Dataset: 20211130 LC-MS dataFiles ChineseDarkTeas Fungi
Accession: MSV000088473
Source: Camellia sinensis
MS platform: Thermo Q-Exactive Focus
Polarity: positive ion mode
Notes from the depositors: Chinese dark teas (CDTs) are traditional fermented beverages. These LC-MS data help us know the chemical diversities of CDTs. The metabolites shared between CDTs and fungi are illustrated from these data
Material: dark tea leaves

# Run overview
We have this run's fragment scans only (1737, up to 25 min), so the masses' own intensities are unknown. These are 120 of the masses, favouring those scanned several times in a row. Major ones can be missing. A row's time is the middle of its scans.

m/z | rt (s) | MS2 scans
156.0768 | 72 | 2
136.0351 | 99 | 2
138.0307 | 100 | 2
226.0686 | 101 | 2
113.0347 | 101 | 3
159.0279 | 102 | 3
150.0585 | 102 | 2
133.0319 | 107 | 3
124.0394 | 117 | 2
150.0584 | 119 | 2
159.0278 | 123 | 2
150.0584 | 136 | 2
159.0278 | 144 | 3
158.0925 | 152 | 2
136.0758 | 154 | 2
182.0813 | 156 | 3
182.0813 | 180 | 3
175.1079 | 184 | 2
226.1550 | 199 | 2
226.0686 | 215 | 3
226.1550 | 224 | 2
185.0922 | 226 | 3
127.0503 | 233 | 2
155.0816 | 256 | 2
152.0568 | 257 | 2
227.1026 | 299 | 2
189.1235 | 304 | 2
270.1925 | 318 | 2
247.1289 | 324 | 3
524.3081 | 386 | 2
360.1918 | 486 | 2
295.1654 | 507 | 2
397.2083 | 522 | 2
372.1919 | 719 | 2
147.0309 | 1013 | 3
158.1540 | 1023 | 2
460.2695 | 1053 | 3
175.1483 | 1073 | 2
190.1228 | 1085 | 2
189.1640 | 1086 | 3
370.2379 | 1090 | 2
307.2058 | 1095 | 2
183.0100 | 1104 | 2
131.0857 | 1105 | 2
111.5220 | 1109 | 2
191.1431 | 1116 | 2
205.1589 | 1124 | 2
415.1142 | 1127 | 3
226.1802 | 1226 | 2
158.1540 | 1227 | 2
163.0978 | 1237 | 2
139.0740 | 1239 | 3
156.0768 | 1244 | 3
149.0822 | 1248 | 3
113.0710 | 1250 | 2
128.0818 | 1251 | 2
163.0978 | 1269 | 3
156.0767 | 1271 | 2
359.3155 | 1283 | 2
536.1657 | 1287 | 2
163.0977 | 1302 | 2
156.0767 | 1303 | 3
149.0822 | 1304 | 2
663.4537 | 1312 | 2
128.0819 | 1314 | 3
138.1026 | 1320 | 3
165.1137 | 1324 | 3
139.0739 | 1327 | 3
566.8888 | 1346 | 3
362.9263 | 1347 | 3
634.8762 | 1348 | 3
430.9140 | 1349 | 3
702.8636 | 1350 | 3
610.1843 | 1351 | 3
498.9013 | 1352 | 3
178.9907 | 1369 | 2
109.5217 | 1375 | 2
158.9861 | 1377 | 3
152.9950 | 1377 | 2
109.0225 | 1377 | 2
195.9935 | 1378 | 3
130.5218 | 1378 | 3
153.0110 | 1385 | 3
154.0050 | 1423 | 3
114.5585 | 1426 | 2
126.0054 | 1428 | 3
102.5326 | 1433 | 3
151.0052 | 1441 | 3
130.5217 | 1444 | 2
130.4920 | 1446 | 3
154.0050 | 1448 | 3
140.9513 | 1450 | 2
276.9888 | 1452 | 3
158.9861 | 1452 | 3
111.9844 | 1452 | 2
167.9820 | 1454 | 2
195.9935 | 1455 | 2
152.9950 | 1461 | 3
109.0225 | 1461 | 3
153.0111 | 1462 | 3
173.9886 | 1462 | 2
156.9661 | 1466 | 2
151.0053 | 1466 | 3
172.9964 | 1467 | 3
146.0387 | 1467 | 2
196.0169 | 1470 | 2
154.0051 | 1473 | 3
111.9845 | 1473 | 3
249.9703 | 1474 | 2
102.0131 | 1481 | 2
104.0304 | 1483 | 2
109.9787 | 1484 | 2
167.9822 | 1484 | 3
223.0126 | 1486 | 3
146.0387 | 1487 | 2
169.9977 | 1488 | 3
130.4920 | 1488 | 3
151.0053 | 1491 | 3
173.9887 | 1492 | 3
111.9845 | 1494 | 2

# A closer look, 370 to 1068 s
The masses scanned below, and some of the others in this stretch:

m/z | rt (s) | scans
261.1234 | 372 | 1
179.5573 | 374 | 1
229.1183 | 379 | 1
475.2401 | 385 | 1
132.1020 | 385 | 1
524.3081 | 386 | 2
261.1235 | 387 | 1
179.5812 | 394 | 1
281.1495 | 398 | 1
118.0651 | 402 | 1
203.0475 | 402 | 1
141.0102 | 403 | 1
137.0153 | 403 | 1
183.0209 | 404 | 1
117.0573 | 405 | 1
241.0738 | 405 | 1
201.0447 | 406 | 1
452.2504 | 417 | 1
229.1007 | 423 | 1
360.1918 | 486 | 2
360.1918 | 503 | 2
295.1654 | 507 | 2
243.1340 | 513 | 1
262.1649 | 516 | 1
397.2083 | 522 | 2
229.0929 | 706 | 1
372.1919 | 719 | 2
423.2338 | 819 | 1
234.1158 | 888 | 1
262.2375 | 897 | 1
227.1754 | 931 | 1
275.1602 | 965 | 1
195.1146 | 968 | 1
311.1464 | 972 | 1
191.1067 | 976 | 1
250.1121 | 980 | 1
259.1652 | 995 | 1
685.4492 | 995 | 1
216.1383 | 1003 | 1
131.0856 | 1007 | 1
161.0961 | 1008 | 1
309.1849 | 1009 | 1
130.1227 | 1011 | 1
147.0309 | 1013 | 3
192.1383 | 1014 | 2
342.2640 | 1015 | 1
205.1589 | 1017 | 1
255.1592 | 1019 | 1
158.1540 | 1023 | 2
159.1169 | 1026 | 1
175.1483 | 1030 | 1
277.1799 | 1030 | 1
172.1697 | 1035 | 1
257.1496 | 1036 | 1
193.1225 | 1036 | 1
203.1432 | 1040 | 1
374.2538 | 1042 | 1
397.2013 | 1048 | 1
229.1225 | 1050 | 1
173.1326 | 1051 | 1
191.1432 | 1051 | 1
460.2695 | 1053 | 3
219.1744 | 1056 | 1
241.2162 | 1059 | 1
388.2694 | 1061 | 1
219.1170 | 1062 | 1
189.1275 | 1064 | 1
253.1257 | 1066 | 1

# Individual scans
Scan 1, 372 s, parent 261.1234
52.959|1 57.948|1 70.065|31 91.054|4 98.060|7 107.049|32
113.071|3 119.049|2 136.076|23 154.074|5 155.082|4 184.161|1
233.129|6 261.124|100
cyclo(tyrosyl-prolyl), C14H16N2O3, [M+H]+, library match (level 2). SMILES O=C1C(Cc2ccc(O)cc2)N=C(O)C2CCCN12. (Organic acids and derivatives / Carboxylic acids and derivatives).
Fragment ions:
m/z 261.124 C14H17N2O3+ (precursor)
m/z 233.129 C13H17N2O2+ (CO lost)
m/z 155.082 C7H11N2O2+
m/z 154.074 C7H10N2O2+•
m/z 136.076 C8H10NO+ tyrosine immonium
m/z 119.049 C8H7O+
m/z 113.071 C5H9N2O+
m/z 107.049 C7H7O+ hydroxybenzyl
m/z 98.060 C5H8NO+
m/z 70.065 C4H8N+ pyrrolinium (proline/pyrrolidine immonium)

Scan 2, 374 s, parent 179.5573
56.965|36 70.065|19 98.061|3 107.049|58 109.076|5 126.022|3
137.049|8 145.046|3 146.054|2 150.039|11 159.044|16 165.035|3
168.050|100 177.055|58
No confident match or formula.

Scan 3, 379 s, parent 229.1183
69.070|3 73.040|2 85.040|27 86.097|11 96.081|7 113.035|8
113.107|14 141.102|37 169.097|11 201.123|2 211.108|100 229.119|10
Likely formula C10H16N2O4 ([M+H]+, ion C10H17N2O4+). (p = 0.99). Likely class: Carboxylic acids and derivatives.
Candidates for C10H16N2O4 [M+H]+, with the chance of each:
0.21 CC(C)CC1NC(=O)C(CC(=O)O)NC1=O
0.04 2-(5-butan-2-yl-3,6-dioxopiperazin-2-yl)acetic acid, CCC(C)C1NC(=O)C(CC(=O)O)NC1=O (in silico)
0.75 something else
Fragment ions:
m/z 229.119 C10H17N2O4+ (precursor)
m/z 211.108 C10H15N2O3+ (H2O lost)
m/z 169.097 C8H13N2O2+ (C2H4O2 lost)
m/z 141.102 C7H13N2O+ (C3H4O3 lost)
m/z 113.107 C6H13N2+
m/z 113.035 C4H5N2O2+
m/z 96.081 C6H10N+
m/z 86.097 C5H12N+
m/z 85.040 C3H5N2O+

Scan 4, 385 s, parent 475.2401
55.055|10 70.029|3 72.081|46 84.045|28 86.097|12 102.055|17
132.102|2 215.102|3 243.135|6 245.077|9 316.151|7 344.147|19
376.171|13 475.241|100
Likely formula C20H34N4O9 ([M+H]+, ion C20H35N4O9+). (p = 0.91). Likely class: Polypeptides.
Fragment ions:
m/z 475.241 C20H35N4O9+ (precursor)
m/z 344.147 C14H22N3O7+
m/z 316.151 C13H22N3O6+
m/z 245.077 C9H13N2O6+
m/z 243.135 C11H19N2O4+
m/z 215.102 C9H15N2O4+
m/z 132.102 C6H14NO2+
m/z 102.055 C4H8NO2+
m/z 86.097 C5H12N+
m/z 84.045 C4H6NO+
m/z 72.081 C4H10N+
m/z 70.029 C3H4NO+
m/z 55.055 C4H7+

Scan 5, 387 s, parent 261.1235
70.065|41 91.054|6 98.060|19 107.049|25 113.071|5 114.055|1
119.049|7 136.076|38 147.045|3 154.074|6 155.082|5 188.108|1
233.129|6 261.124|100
[M+H]+ of cyclo(tyrosyl-prolyl) (C14H16N2O3); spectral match. c1(CC2N=C(O)C3CCCN3C2=O)ccc(O)cc1 Stereochemistry is not determined. (Carboxylic acids and derivatives).
Fragment ions:
m/z 261.124 C14H17N2O3+ (precursor)
m/z 233.129 C13H17N2O2+ (CO lost)
m/z 155.082 C7H11N2O2+
m/z 154.074 C7H10N2O2+•
m/z 147.045 C9H7O2+
m/z 136.076 C8H10NO+ tyrosine immonium
m/z 119.049 C8H7O+
m/z 113.071 C5H9N2O+
m/z 107.049 C7H7O+ hydroxybenzyl
m/z 98.060 C5H8NO+
m/z 70.065 C4H8N+ pyrrolinium (proline/pyrrolidine immonium)

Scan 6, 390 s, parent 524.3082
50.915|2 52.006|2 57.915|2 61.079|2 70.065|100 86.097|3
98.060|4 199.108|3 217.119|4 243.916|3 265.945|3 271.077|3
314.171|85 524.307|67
Ion formula probably C25H42N5O7+. The call may need more than this one scan. (p = 0.76).
Fragment ions:
m/z 524.307 C25H42N5O7+ (precursor)
m/z 314.171 C14H24N3O5+
m/z 217.119 C9H17N2O4+
m/z 98.060 C5H8NO+
m/z 70.065 C4H8N+

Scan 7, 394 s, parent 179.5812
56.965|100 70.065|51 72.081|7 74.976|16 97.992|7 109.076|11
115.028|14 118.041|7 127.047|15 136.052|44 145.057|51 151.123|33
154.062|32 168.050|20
No annotation.

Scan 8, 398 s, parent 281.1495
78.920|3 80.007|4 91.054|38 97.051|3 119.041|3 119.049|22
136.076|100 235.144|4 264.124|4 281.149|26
[M+H]+ of C14H20N2O4. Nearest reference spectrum Tyrosyl-Valine, CC(C)C(NC(=O)C(N)Cc1ccc(O)cc1)C(=O)O; the fit is partial, so an isomer is as likely.
Fragment ions:
m/z 281.149 C14H21N2O4+ (precursor)
m/z 264.124 C14H18NO4+ (NH3 lost)
m/z 235.144 C13H19N2O2+ (CH2O2 lost)
m/z 136.076 C8H10NO+
m/z 119.049 C8H7O+
m/z 91.054 C7H7+

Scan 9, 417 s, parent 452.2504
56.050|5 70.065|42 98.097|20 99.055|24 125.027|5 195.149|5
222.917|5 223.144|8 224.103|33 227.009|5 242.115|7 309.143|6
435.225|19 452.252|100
Likely formula C21H33N5O6 ([M+H]+, ion C21H34N5O6+). A better scan would help confirm this. (p = 0.90).
Fragment ions:
m/z 452.252 C21H34N5O6+ (precursor)
m/z 435.225 C21H31N4O6+ (NH3 lost)
m/z 309.143 C13H19N5O4+•
m/z 242.115 C12H18O5+•
m/z 224.103 C10H14N3O3+
m/z 223.144 C12H19N2O2+
m/z 195.149 C11H19N2O+
m/z 99.055 C4H7N2O+
m/z 98.097 C6H12N+
m/z 70.065 C4H8N+
m/z 56.050 C3H6N+

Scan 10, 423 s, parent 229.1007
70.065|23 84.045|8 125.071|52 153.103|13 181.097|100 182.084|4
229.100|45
Composition C10H17N2O2S+; not identified further. (p = 1.00).
Fragment ions:
m/z 229.100 C10H17N2O2S+ (precursor)
m/z 181.097 C9H13N2O2+ (CH4S lost)
m/z 153.103 C8H13N2O+ (C2H4OS lost)
m/z 125.071 C6H9N2O+
m/z 84.045 C4H6NO+
m/z 70.065 C4H8N+

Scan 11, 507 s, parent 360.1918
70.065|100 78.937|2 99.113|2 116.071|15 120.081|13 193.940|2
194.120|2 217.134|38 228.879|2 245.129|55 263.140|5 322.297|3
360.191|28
Likely Pro-Phe-Pro, O=C(NC(Cc1ccccc1)C(=O)N1CCCC1C(=O)O)C1CCCN1 or a close isomer (C19H25N3O4, [M+H]+). (p = 0.75). Likely class: Polypeptides.
Fragment ions:
m/z 360.191 C19H26N3O4+ (precursor)
m/z 263.140 C14H19N2O3+ (C5H7NO lost)
m/z 245.129 C14H17N2O2+
m/z 217.134 C13H17N2O+
m/z 120.081 C8H10N+
m/z 116.071 C5H10NO2+
m/z 70.065 C4H8N+

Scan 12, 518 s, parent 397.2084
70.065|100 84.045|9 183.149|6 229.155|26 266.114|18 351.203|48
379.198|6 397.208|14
Likely formula C18H28N4O6 ([M+H]+, ion C18H29N4O6+). (p = 0.90). Likely class: Polypeptides.
Candidates for C18H28N4O6 [M+H]+, with the chance of each:
0.11 CCC(C)C(NC(=O)C1CCCN1C(=O)CNC(=O)C1CCC(=O)N1)C(=O)O (in silico)
0.03 CC(C)CC(NC(=O)C1CCCN1C(=O)CNC(=O)C1CCC(=O)N1)C(=O)O (in silico)
0.86 something else
Fragment ions:
m/z 397.208 C18H29N4O6+ (precursor)
m/z 379.198 C18H27N4O5+ (H2O lost)
m/z 351.203 C17H27N4O4+ (CH2O2 lost)
m/z 266.114 C12H16N3O4+
m/z 229.155 C11H21N2O3+
m/z 183.149 C10H19N2O+
m/z 84.045 C4H6NO+
m/z 70.065 C4H8N+

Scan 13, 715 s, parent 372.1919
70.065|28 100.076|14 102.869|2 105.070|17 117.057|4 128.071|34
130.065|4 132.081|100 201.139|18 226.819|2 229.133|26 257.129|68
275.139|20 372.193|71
Likely formula C20H25N3O4 ([M+H]+, ion C20H26N3O4+). (p = 0.72). Likely class: Carboxylic acids and derivatives.
Fragment ions:
m/z 372.193 C20H26N3O4+ (precursor)
m/z 275.139 C15H19N2O3+ (C5H7NO lost)
m/z 257.129 C15H17N2O2+
m/z 229.133 C14H17N2O+
m/z 201.139 C13H17N2+
m/z 132.081 C9H10N+
m/z 128.071 C6H10NO2+
m/z 105.070 C8H9+
m/z 100.076 C5H10NO+
m/z 70.065 C4H8N+

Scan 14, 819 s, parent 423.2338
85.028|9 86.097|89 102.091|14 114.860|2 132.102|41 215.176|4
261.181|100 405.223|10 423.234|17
Formula C18H34N2O9 ([M+H]+), rings plus double bonds: 3. No structure assigned.
Fragment ions:
m/z 423.234 C18H35N2O9+ (precursor)
m/z 405.223 C18H33N2O8+ (H2O lost)
m/z 261.181 C12H25N2O4+
m/z 215.176 C11H23N2O2+
m/z 132.102 C6H14NO2+
m/z 102.091 C5H12NO+
m/z 86.097 C5H12N+
m/z 85.028 C4H5O2+

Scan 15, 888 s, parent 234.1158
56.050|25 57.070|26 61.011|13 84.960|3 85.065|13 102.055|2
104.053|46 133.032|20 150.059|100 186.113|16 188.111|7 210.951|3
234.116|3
Likely formula C10H19NO3S ([M+H]+, ion C10H20NO3S+). (p = 0.96). Likely class: Carboxylic acids and derivatives.
Fragment ions:
m/z 234.116 C10H20NO3S+ (precursor)
m/z 188.111 C9H18NOS+ (CH2O2 lost)
m/z 186.113 C9H16NO3+ (CH4S lost)
m/z 150.059 C5H12NO2S+ (C5H8O lost)
m/z 133.032 C5H9O2S+
m/z 104.053 C4H10NS+
m/z 85.065 C5H9O+
m/z 61.011 C2H5S+
m/z 57.070 C4H9+
m/z 56.050 C3H6N+

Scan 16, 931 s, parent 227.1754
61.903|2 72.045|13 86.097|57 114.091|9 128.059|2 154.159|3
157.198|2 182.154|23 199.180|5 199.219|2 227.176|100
Likely formula C12H22N2O2 ([M+H]+, ion C12H23N2O2+). (p = 0.97). Likely class: Carboxylic acids and derivatives.
Candidates for C12H22N2O2 [M+H]+, with the chance of each:
0.51 Cyclo(L-leucyl-leucyl), CC(C)CC1NC(=O)C(CC(C)C)NC1=O
0.04 Cyclo-(Leu-Ile), CCC(C)C1N=C(O)C(CC(C)C)N=C1O
0.45 something else
Fragment ions:
m/z 227.176 C12H23N2O2+ (precursor)
m/z 199.180 C11H23N2O+ (CO lost)
m/z 182.154 C11H20NO+ (CH3NO lost)
m/z 154.159 C10H20N+ (C2H3NO2 lost)
m/z 114.091 C6H12NO+
m/z 86.097 C5H12N+
m/z 72.045 C3H6NO+

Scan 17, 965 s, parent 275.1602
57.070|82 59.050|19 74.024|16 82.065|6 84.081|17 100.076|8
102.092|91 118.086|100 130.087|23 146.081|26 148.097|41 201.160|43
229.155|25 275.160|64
Composition C12H23N2O5+; not identified further. (p = 1.00). Likely class: Carboxylic acids and derivatives.
Fragment ions:
m/z 275.160 C12H23N2O5+ (precursor)
m/z 229.155 C11H21N2O3+ (CH2O2 lost)
m/z 201.160 C10H21N2O2+ (C2H2O3 lost)
m/z 148.097 C6H14NO3+
m/z 146.081 C6H12NO3+
m/z 130.087 C6H12NO2+
m/z 118.086 C5H12NO2+
m/z 102.092 C5H12NO+
m/z 100.076 C5H10NO+
m/z 84.081 C5H10N+
m/z 82.065 C5H8N+
m/z 74.024 C2H4NO2+
m/z 59.050 C3H7O+
m/z 57.070 C4H9+

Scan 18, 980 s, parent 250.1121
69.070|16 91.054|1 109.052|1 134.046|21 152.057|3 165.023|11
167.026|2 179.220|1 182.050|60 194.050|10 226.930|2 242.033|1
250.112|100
Likely formula C11H15N5S ([M+H]+, ion C11H16N5S+). (p = 0.96). Likely class: Imidazopyrimidines.
Candidates for C11H15N5S [M+H]+, with the chance of each:
0.34 N-(3-methylbut-2-enyl)-2-methylsulfanyl-7H-purin-6-amine, CSc1nc(NCC=C(C)C)c2[nH]cnc2n1
0.66 something else
Fragment ions:
m/z 250.112 C11H16N5S+ (precursor)
m/z 194.050 C7H8N5S+ (C4H8 lost)
m/z 182.050 C6H8N5S+ (C5H8 lost)
m/z 165.023 C6H5N4S+ (C5H11N lost)
m/z 134.046 C5H4N5+
m/z 69.070 C5H9+

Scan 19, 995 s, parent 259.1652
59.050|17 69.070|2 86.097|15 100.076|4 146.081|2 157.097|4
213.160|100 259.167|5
[M+H]+ of C12H22N2O4; a weak lead is CC(C)CC(=NO)C(=O)NC(CC(C)C)C(=O)O or something close to it. (p = 0.59).
Fragment ions:
m/z 259.167 C12H23N2O4+ (precursor)
m/z 213.160 C11H21N2O2+ (CH2O2 lost)
m/z 157.097 C7H13N2O2+
m/z 86.097 C5H12N+
m/z 59.050 C3H7O+

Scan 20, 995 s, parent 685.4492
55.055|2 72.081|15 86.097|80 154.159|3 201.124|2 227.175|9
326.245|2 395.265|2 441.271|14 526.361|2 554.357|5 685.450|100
By mass alone: 86.097 C5H12N+, 72.081 C4H10N+. Commonly read as 86.097 (leucine or isoleucine immonium), though other structures fit.

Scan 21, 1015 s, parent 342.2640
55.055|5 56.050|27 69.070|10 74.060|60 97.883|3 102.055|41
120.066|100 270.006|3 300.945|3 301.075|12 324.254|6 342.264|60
C19H35NO4, seen as [M+H]+: FA 15:1 amide of threonine. (N-acyl amide).
Fragment ions:
m/z 342.264 C19H36NO4+ (precursor)
m/z 324.254 C19H34NO3+ (H2O lost)
m/z 120.066 C4H10NO3+
m/z 102.055 C4H8NO2+
m/z 74.060 C3H8NO+
m/z 69.070 C5H9+
m/z 56.050 C3H6N+
m/z 55.055 C4H7+

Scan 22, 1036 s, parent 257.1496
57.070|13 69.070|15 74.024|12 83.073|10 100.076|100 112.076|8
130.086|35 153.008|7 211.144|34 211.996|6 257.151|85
Ion formula probably C12H21N2O4+. (p = 0.77). Likely class: Carboxylic acids and derivatives.
Candidates for C12H20N2O4 [M+H]+, with the chance of each:
0.26 CC(C)CC1=[N+]([O-])C(=O)C(CC(C)C)N(O)C1=O
0.05 CC(C)(C)C(NC(=O)O)C(=O)N1CCCC1C=O
0.69 something else
Fragment ions:
m/z 257.151 C12H21N2O4+ (precursor)
m/z 211.144 C11H19N2O2+ (CH2O2 lost)
m/z 130.086 C6H12NO2+
m/z 112.076 C6H10NO+
m/z 100.076 C5H10NO+
m/z 74.024 C2H4NO2+
m/z 69.070 C5H9+
m/z 57.070 C4H9+

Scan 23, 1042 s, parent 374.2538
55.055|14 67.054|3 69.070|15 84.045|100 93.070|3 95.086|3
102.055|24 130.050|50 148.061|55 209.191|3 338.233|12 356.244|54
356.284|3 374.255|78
Likely formula C19H35NO6 ([M+H]+, ion C19H36NO6+). (p = 0.96). Likely class: Carboxylic acids and derivatives.
Candidates for C19H35NO6 [M+H]+, with the chance of each:
0.12 3-hydroxytetradecanoyl glutamic acid, CCCCCCCCCCCC(O)CC(=O)NC(CCC(=O)O)C(=O)O (in silico)
0.88 something else
Fragment ions:
m/z 374.255 C19H36NO6+ (precursor)
m/z 356.244 C19H34NO5+ (H2O lost)
m/z 338.233 C19H32NO4+ (2 H2O lost)
m/z 148.061 C5H10NO4+
m/z 130.050 C5H8NO3+
m/z 102.055 C4H8NO2+
m/z 84.045 C4H6NO+
m/z 69.070 C5H9+
m/z 55.055 C4H7+

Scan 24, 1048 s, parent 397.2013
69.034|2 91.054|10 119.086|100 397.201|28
Composition C24H29O5+; not identified further. (p = 0.96).
Fragment ions:
m/z 397.201 C24H29O5+ (precursor)
m/z 119.086 C9H11+
m/z 91.054 C7H7+

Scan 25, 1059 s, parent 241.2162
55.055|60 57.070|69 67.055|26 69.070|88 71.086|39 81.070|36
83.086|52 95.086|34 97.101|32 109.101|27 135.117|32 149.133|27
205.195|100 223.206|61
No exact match. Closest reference: 16-hydroxypalmitic acid, O=C(O)CCCCCCCCCCCCCCCO ([M+H-H2O]+ 255.2319), shifted by -14.0157 (-CH2). That gives C15H29O2+.
Fragment ions:
m/z 223.206 C15H27O+ (H2O lost)
m/z 205.195 C15H25+ (2 H2O lost)
m/z 109.101 C8H13+
m/z 97.101 C7H13+
m/z 95.086 C7H11+
m/z 83.086 C6H11+
m/z 81.070 C6H9+
m/z 71.086 C5H11+
m/z 69.070 C5H9+
m/z 67.055 C5H7+
m/z 57.070 C4H9+
m/z 55.055 C4H7+

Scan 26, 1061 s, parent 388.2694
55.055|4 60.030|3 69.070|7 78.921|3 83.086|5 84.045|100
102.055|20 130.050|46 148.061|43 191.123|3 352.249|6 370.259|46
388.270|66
Likely formula C20H37NO6 ([M+H]+, ion C20H38NO6+). (p = 0.96).
Fragment ions:
m/z 388.270 C20H38NO6+ (precursor)
m/z 370.259 C20H36NO5+ (H2O lost)
m/z 352.249 C20H34NO4+ (2 H2O lost)
m/z 148.061 C5H10NO4+
m/z 130.050 C5H8NO3+
m/z 102.055 C4H8NO2+
m/z 84.045 C4H6NO+
m/z 83.086 C6H11+
m/z 69.070 C5H9+

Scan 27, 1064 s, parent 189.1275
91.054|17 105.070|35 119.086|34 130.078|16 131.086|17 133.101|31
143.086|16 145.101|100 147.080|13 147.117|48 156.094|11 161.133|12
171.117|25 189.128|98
Composition C13H17O+; not identified further. (p = 1.00).
Fragment ions:
m/z 189.128 C13H17O+ (precursor)
m/z 171.117 C13H15+ (H2O lost)
m/z 161.133 C12H17+ (CO lost)
m/z 156.094 C12H12+•
m/z 147.117 C11H15+ (C2H2O lost)
m/z 147.080 C10H11O+ (C3H6 lost)
m/z 145.101 C11H13+ (C2H4O lost)
m/z 143.086 C11H11+ (C2H6O lost)
m/z 133.101 C10H13+ (C3H4O lost)
m/z 131.086 C10H11+ (C3H6O lost)
m/z 130.078 C10H10+•
m/z 119.086 C9H11+ (C4H6O lost)
m/z 105.070 C8H9+ (C5H8O lost)
m/z 91.054 C7H7+ (C6H10O lost)

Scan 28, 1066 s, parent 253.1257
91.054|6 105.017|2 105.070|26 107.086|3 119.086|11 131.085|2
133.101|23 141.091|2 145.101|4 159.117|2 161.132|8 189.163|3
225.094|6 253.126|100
Composition C14H21O2S+; not identified further. (p = 0.98).
Fragment ions:
m/z 253.126 C14H21O2S+ (precursor)
m/z 225.094 C12H17O2S+ (C2H4 lost)
m/z 189.163 C14H21+ (O2S lost)
m/z 161.132 C12H17+ (C2H4O2S lost)
m/z 159.117 C12H15+ (C2H6O2S lost)
m/z 145.101 C11H13+
m/z 141.091 C8H13O2+
m/z 133.101 C10H13+
m/z 131.085 C10H11+
m/z 119.086 C9H11+
m/z 107.086 C8H11+
m/z 105.070 C8H9+
m/z 91.054 C7H7+

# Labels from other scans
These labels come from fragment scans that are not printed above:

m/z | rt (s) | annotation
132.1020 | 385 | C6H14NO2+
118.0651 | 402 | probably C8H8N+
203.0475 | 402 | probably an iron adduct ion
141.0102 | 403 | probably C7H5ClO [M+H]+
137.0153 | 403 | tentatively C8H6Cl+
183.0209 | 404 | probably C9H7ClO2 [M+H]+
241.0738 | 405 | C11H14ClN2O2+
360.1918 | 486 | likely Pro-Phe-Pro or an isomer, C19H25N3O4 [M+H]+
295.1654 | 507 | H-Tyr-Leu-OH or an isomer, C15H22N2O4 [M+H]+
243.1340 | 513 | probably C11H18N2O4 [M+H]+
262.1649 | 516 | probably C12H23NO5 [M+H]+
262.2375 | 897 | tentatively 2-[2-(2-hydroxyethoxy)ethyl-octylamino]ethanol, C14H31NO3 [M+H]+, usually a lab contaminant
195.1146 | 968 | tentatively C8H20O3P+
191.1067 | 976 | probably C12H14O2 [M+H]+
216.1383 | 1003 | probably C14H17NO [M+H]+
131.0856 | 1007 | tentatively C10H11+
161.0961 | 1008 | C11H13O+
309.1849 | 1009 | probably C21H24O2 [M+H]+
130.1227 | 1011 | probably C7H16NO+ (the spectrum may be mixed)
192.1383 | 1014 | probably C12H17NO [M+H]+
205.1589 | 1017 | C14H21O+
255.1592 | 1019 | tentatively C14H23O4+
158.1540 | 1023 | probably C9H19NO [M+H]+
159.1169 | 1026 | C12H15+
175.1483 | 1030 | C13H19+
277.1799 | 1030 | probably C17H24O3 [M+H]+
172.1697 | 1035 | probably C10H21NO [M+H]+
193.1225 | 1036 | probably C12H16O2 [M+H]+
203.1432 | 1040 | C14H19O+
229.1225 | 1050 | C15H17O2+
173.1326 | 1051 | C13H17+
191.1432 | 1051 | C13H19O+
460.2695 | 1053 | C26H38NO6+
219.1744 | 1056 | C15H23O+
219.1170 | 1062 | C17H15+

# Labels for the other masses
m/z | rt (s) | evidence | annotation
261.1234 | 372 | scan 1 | putatively cyclo(tyrosyl-prolyl), C14H16N2O3 [M+H]+
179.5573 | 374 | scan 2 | unlabelled
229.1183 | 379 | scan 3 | probably C10H16N2O4 [M+H]+
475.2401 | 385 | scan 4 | probably C20H34N4O9 [M+H]+
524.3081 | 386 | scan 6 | tentatively C25H42N5O7+
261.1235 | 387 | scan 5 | putatively cyclo(tyrosyl-prolyl), C14H16N2O3 [M+H]+
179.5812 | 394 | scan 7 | unlabelled
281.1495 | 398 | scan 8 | tentatively Tyrosyl-Valine or an isomer, C14H20N2O4 [M+H]+
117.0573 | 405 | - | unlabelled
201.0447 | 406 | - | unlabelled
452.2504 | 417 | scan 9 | probably C21H33N5O6 [M+H]+
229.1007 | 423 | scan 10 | C10H17N2O2S+
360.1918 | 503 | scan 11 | likely Pro-Phe-Pro or an isomer, C19H25N3O4 [M+H]+
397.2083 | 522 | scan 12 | probably C18H28N4O6 [M+H]+
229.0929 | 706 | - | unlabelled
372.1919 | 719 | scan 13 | probably C20H25N3O4 [M+H]+
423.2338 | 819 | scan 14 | probably C18H34N2O9 [M+H]+
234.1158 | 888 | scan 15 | probably C10H19NO3S [M+H]+
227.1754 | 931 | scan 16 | probably C12H22N2O2 [M+H]+
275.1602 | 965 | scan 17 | C12H23N2O5+
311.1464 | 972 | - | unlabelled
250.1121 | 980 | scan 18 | probably C11H15N5S [M+H]+
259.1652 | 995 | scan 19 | tentatively CC(C)CC(=NO)C(=O)NC(CC(C)C)C(=O)O or an isomer, C12H22N2O4 [M+H]+
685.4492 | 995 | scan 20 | unlabelled
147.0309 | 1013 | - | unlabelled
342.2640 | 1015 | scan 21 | putatively FA 15:1 amide of threonine, C19H35NO4 [M+H]+
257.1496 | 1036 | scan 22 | tentatively C12H21N2O4+
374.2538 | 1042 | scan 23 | probably C19H35NO6 [M+H]+
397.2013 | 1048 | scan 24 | C24H29O5+
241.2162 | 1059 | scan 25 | C15H29O2+
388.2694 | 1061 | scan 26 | probably C20H37NO6 [M+H]+
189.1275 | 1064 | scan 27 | C13H17O+
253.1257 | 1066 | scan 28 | C14H21O2S+